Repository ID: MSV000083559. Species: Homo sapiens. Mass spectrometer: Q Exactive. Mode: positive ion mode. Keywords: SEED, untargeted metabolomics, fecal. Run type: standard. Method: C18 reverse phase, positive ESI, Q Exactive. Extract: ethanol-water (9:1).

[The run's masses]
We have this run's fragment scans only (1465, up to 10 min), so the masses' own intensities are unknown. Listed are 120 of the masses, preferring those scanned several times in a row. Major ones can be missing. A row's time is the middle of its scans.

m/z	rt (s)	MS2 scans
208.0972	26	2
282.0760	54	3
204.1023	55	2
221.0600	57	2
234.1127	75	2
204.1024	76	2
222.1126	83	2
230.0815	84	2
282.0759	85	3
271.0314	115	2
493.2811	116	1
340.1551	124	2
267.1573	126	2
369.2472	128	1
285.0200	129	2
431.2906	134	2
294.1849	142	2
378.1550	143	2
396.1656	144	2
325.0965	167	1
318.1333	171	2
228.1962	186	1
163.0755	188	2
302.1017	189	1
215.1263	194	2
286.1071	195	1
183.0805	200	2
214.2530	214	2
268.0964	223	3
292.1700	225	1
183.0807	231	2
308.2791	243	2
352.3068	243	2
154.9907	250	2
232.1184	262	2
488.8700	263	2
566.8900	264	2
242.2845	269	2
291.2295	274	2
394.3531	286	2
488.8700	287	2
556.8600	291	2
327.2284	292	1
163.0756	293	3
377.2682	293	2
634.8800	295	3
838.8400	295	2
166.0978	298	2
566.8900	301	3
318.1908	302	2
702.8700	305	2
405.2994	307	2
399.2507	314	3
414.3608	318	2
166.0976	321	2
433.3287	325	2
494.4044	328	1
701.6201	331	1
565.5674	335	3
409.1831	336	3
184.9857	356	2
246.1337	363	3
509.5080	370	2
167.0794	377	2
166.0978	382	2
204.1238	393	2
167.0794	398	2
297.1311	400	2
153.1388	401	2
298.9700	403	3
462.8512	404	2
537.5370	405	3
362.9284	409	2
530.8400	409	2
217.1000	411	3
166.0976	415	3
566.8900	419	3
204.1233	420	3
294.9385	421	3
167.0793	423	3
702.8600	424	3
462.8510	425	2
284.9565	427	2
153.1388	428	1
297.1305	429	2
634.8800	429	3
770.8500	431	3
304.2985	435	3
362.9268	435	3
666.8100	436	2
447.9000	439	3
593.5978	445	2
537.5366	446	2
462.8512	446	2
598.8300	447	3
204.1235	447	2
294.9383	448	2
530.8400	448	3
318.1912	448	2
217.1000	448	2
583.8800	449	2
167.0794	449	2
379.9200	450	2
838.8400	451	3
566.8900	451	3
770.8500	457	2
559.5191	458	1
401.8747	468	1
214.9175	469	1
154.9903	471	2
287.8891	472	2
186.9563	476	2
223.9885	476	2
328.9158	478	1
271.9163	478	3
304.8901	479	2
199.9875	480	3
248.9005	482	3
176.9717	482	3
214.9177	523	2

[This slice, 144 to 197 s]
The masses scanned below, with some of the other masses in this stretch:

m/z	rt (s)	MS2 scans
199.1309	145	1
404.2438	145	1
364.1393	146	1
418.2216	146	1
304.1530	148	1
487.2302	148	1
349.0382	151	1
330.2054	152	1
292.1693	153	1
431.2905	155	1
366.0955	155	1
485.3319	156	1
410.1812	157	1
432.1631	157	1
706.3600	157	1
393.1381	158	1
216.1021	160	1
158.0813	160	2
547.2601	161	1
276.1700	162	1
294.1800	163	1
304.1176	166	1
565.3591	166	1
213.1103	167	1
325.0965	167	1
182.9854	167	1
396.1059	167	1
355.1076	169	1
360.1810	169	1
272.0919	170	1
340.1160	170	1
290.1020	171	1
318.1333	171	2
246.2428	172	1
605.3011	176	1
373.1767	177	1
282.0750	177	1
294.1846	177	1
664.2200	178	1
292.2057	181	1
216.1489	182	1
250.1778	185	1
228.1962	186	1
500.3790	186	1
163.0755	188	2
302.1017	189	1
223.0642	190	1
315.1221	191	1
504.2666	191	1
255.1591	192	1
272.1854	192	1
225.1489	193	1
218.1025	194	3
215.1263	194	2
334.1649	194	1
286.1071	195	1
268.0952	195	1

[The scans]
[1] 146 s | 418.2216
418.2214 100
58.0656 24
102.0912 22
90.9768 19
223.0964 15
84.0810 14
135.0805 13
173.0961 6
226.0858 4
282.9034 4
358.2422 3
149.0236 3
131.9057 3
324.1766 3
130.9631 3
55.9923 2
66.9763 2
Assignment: By mass alone: 84.0810 C5H10N+, 58.0656 C3H8N+.

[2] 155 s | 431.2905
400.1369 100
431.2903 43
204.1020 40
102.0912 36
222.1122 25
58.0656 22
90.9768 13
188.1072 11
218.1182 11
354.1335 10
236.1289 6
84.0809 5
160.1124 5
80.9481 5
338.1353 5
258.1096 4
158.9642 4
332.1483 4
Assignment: Likely formula C25H38N2O4 ([M+H]+, ion C25H39N2O4+). This scan alone may not settle the call.
Fragment ions: 431.2903 = C25H39N2O4+ precursor | 236.1289 = C13H18NO3+ (loss of C12H21NO) | 222.1122 = C12H16NO3+ | 218.1182 = C13H16NO2+ | 204.1020 = C12H14NO2+ | 188.1072 = C12H14NO+ | 160.1124 = C11H14N+ | 102.0912 = C5H12NO+ | 84.0809 = C5H10N+ | 58.0656 = C3H8N+
Candidates for C25H38N2O4 [M+H]+, with the chance of each: CN(C)CC(O)COc1ccc(C(C)(C)c2ccc(OCC(O)CN(C)C)cc2)cc1 44% | none of these 56%

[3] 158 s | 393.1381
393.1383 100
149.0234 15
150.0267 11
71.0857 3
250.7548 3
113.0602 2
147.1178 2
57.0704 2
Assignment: By mass alone: 147.1178 C11H15+, 113.0602 C6H9O2+, 71.0857 C5H11+, 57.0704 C4H9+.

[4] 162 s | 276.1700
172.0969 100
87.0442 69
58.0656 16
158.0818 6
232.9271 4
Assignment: By mass alone: 87.0442 C4H7O2+, 58.0656 C3H8N+.

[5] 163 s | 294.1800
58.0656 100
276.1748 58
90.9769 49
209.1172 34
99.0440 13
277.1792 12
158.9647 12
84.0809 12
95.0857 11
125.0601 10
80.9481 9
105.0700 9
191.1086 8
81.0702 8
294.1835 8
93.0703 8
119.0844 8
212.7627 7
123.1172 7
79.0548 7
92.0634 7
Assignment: By mass alone: 125.0601 C7H9O2+, 123.1172 C9H15+, 105.0700 C8H9+, 95.0857 C7H11+, 93.0703 C7H9+, 84.0809 C5H10N+, 81.0702 C6H9+, 79.0548 C6H7+, 58.0656 C3H8N+.

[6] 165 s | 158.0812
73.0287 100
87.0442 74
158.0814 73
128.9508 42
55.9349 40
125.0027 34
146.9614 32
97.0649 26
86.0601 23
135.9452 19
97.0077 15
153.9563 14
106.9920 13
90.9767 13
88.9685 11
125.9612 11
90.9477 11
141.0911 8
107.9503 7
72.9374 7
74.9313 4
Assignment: Ion formula probably C7H12NO3+.

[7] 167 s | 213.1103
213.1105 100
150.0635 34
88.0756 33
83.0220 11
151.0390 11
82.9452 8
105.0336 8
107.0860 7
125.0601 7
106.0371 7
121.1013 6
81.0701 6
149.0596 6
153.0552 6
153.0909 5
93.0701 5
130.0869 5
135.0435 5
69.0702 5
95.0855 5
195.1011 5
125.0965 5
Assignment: By mass alone: 153.0552 C8H9O3+, 121.1013 C9H13+, 95.0855 C7H11+, 93.0701 C7H9+, 88.0756 C4H10NO+, 69.0702 C5H9+.

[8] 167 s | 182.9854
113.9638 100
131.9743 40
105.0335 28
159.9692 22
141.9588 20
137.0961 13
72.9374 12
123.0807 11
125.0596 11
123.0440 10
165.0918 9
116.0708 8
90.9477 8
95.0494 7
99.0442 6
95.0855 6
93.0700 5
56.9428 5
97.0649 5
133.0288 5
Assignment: Likely inorganic or metal-containing ion.

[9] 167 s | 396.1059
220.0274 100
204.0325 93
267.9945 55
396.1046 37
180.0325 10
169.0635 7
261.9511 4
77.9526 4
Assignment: Ion formula probably C19H19NNaO7+. Another ion of the same compound would help confirm this. Much of the strong signal is not assigned to this ion.

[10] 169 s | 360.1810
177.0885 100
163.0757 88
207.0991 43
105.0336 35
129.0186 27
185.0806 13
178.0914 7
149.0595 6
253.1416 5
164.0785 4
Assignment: Ion formula probably C20H26NO5+.
Fragment ions: 185.0806 = C9H13O4+ (loss of C11H13NO) | 163.0757 = C10H11O2+ (loss of C10H15NO3) | 149.0595 = C9H9O2+ | 129.0186 = C5H5O4+ | 105.0336 = C7H5O+
Candidates for C20H22O5 [M+NH4]+, with the chance of each: Di(propylene glycol) dibenzoate, CC(COCC(C)OC(=O)c1ccccc1)OC(=O)c1ccccc1 27% | 2-(2-benzoyloxypropoxy)propyl benzoate, CC(COC(=O)c1ccccc1)OCC(C)OC(=O)c1ccccc1 14% | 3-(3-benzoyloxypropoxy)propyl benzoate, O=C(OCCCOCCCOC(=O)c1ccccc1)c1ccccc1 11% | 2-(1-benzoyloxypropan-2-yloxy)propyl benzoate, CC(COC(=O)c1ccccc1)OC(C)COC(=O)c1ccccc1 7% | 1-(1-benzoyloxypropoxy)propyl benzoate, CCC(OC(=O)c1ccccc1)OC(CC)OC(=O)c1ccccc1 4% | none of these 37%

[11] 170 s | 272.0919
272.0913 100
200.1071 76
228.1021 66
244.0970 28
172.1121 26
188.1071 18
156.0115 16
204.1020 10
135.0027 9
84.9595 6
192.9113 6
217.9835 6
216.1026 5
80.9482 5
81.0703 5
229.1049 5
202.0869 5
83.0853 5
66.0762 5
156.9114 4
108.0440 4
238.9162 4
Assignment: Ion formula probably C15H14NO4+.
Fragment ions: 272.0913 = C15H14NO4+ precursor | 244.0970 = C14H14NO3+ (loss of CO) | 228.1021 = C14H14NO2+ (loss of CO2) | 216.1026 = C13H14NO2+ (loss of C2O2) | 202.0869 = C12H12NO2+ (loss of C3H2O2) | 200.1071 = C13H14NO+ (loss of C2O3) | 188.1071 = C12H14NO+ (loss of C3O3) | 172.1121 = C12H14N+ (loss of C3O4) | 108.0440 = C6H6NO+ (loss of C9H8O3) | 81.0703 = C6H9+ (loss of C9H5NO4)

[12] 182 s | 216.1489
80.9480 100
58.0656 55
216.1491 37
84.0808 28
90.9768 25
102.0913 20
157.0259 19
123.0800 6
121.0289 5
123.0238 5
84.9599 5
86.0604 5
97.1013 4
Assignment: By mass alone: 84.0808 C5H10N+, 58.0656 C3H8N+.

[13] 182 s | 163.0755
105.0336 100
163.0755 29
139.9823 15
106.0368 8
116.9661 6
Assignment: Ion formula C10H11O2+; adduct and structure open. Possibly formed in the source.
Fragment ions: 163.0755 = C10H11O2+ precursor | 105.0336 = C7H5O+ (loss of C3H6O)

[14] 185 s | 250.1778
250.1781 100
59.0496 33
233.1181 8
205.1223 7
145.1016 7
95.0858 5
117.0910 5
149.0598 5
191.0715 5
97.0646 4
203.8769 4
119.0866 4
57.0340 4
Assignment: Ion formula C13H25NNaO2+; adduct and structure open. Another ion of the same compound would help confirm this.
Fragment ions: 250.1781 = C13H25NNaO2+ precursor | 145.1016 = C11H13+ | 119.0866 = C9H11+ | 117.0910 = C6H13O2+ (loss of C7H12NNa) | 97.0646 = C6H9O+ (loss of C7H16NNaO) | 95.0858 = C7H11+ (loss of C6H14NNaO2) | 59.0496 = C3H7O+ (loss of C10H18NNaO) | 57.0340 = C3H5O+ (loss of C10H20NNaO)

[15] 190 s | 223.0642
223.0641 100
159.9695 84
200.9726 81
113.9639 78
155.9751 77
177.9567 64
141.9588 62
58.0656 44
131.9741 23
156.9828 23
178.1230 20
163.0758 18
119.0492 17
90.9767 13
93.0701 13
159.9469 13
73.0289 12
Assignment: Likely inorganic or metal-containing ion. This scan alone may not settle the call.

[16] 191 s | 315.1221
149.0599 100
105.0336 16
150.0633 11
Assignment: [M+H]+ of C18H18O5, probably Diethylene glycol dibenzoate, O=C(OCCOCCOC(=O)c1ccccc1)c1ccccc1.
Fragment ions: 149.0599 = C9H9O2+ (piece *CCOC(=O)c1ccccc1) | 105.0336 = C7H5O+ benzoyl
Candidates for C18H18O5 [M+H]+, with the chance of each: Diethylene glycol dibenzoate, O=C(OCCOCCOC(=O)c1ccccc1)c1ccccc1 84% | none of these 16%

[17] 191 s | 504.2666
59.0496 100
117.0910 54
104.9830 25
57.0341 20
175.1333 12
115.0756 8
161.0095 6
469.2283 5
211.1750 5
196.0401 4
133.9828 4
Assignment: By mass alone: 59.0496 C3H7O+, 57.0341 C3H5O+.

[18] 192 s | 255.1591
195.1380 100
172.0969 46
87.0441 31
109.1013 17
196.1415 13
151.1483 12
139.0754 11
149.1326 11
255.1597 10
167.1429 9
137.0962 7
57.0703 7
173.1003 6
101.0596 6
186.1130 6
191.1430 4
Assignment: Likely formula C14H22O4 ([M+H]+, ion C14H23O4+).
Fragment ions: 255.1597 = C14H23O4+ precursor | 195.1380 = C12H19O2+ (loss of C2H4O2) | 191.1430 = C13H19O+ (loss of CH2O2 + H2O) | 167.1429 = C11H19O+ (loss of C3H4O3) | 151.1483 = C11H19+ (loss of C3H4O4) | 149.1326 = C11H17+ (loss of C3H6O4) | 139.0754 = C8H11O2+ (loss of C6H12O2) | 137.0962 = C9H13O+ (loss of C5H10O3) | 109.1013 = C8H13+ (loss of C6H10O4) | 101.0596 = C5H9O2+ (loss of C9H14O2) | 87.0441 = C4H7O2+ (loss of C10H16O2) | 57.0703 = C4H9+ (loss of C10H14O4)

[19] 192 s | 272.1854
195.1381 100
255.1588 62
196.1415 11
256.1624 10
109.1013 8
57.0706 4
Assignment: Comes out with scan 18, and together they fit one molecule, C14H22O4, as [M+H]+ there and [M+NH4]+ here. The ion is then C14H26NO4+.
Fragment ions: 255.1588 = C14H23O4+ (loss of NH3) | 195.1381 = C12H19O2+ (loss of C2H7NO2) | 109.1013 = C8H13+ (loss of C6H13NO4) | 57.0706 = C4H9+

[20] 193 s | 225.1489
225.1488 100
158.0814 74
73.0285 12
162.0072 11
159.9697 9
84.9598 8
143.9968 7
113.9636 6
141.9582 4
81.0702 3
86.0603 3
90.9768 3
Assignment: Ion formula C13H21O3+; adduct and structure open. This scan alone may not settle the call.

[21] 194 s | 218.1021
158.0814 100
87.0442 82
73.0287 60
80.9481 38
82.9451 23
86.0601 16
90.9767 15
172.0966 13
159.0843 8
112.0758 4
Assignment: Likely formula C9H15NO5 ([M+H]+, ion C9H16NO5+).
Fragment ions: 172.0966 = C8H14NO3+ (loss of CH2O2) | 158.0814 = C7H12NO3+ (loss of C2H4O2) | 112.0758 = C6H10NO+ (loss of C3H6O4) | 87.0442 = C4H7O2+ (loss of C5H9NO3) | 86.0601 = C4H8NO+ (loss of C5H8O4) | 73.0287 = C3H5O2+ (loss of C6H11NO3)

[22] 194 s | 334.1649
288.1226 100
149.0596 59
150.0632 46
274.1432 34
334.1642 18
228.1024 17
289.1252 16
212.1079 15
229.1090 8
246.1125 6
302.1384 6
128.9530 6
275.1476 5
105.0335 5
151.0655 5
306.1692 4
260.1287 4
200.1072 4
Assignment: Likely formula C18H23NO5 ([M+H]+, ion C18H24NO5+).
Fragment ions: 334.1642 = C18H24NO5+ precursor | 306.1692 = C17H24NO4+ (loss of CO) | 302.1384 = C17H20NO4+ (loss of CH4O) | 288.1226 = C16H18NO4+ (loss of C2H6O) | 274.1432 = C16H20NO3+ (loss of C2H4O2) | 260.1287 = C15H18NO3+ (loss of C3H6O2) | 246.1125 = C14H16NO3+ (loss of C4H8O2) | 228.1024 = C14H14NO2+ (loss of C4H10O3) | 212.1079 = C14H14NO+ (loss of C4H10O4) | 200.1072 = C13H14NO+ (loss of C5H10O4) | 149.0596 = C9H9O2+ (loss of C9H15NO3) | 105.0335 = C7H5O+

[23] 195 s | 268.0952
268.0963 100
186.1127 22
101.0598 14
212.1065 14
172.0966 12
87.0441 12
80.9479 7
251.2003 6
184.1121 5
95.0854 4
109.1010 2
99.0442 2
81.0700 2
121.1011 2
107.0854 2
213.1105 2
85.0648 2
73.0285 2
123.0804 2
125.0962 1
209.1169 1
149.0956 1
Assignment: Ion formula probably C16H14NO3+. This scan alone may not settle the call.

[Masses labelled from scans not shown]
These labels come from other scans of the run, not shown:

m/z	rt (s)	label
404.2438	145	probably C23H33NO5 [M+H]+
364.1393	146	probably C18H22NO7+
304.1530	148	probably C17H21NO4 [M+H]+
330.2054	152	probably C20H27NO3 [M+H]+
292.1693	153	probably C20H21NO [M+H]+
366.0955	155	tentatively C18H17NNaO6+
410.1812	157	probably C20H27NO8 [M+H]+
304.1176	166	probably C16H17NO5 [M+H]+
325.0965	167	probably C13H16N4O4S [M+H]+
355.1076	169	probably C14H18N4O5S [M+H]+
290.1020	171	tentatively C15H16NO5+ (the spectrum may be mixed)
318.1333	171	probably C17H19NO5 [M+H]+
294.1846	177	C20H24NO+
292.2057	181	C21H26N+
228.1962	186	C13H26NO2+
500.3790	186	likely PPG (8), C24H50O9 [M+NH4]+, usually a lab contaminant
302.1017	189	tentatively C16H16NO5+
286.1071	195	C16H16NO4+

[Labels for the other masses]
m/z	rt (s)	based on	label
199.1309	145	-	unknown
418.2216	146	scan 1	unknown
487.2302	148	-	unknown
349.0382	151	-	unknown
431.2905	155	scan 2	probably C25H38N2O4 [M+H]+
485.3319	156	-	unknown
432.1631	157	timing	probably [M+Na]+ of the molecule that gives 410.1812 (C20H27NO8)
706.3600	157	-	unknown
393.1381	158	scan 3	unknown
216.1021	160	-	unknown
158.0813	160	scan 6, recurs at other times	tentatively C7H12NO3+ (perhaps background, or a peak's tail)
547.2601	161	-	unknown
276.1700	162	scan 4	unknown
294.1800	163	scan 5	unknown
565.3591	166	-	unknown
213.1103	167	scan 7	unknown
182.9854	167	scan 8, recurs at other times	probably an inorganic or metal-containing ion (perhaps background, or a peak's tail)
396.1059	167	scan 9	tentatively C19H19NNaO7+ (the spectrum may be mixed)
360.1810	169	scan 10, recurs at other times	tentatively C20H26NO5+ (perhaps background, or a peak's tail)
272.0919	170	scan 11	tentatively C15H14NO4+
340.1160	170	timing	probably [M+Na]+ of the molecule that gives 318.1333 (C17H19NO5)
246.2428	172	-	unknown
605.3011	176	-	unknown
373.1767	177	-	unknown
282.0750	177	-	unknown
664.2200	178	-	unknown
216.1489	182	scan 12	unknown
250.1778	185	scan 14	probably C13H25NNaO2+
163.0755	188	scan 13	C10H11O2+
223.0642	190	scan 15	probably an inorganic or metal-containing ion
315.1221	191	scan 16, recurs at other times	likely Diethylene glycol dibenzoate, C18H18O5 [M+H]+, usually a lab contaminant (perhaps background, or a peak's tail)
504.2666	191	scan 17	unknown
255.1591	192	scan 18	probably C14H22O4 [M+H]+
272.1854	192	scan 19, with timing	probably [M+NH4]+ of the molecule that gives 255.1591 (C14H22O4)
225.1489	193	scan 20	probably C13H21O3+
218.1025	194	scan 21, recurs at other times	probably C9H15NO5 [M+H]+ (perhaps background, or a peak's tail)
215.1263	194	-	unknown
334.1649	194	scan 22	probably C18H23NO5 [M+H]+
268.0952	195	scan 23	tentatively C16H14NO3+

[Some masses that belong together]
- At 157 s, 2 masses probably come from one molecule, C20H27NO8: 410.1812 [M+H]+ and 432.1631 [M+Na]+.
- At 171 s, 2 masses probably come from one molecule, C17H19NO5: 318.1333 [M+H]+ and 340.1160 [M+Na]+.
- At 192 s, 2 masses probably come from one molecule, C14H22O4: 255.1591 [M+H]+ and 272.1854 [M+NH4]+.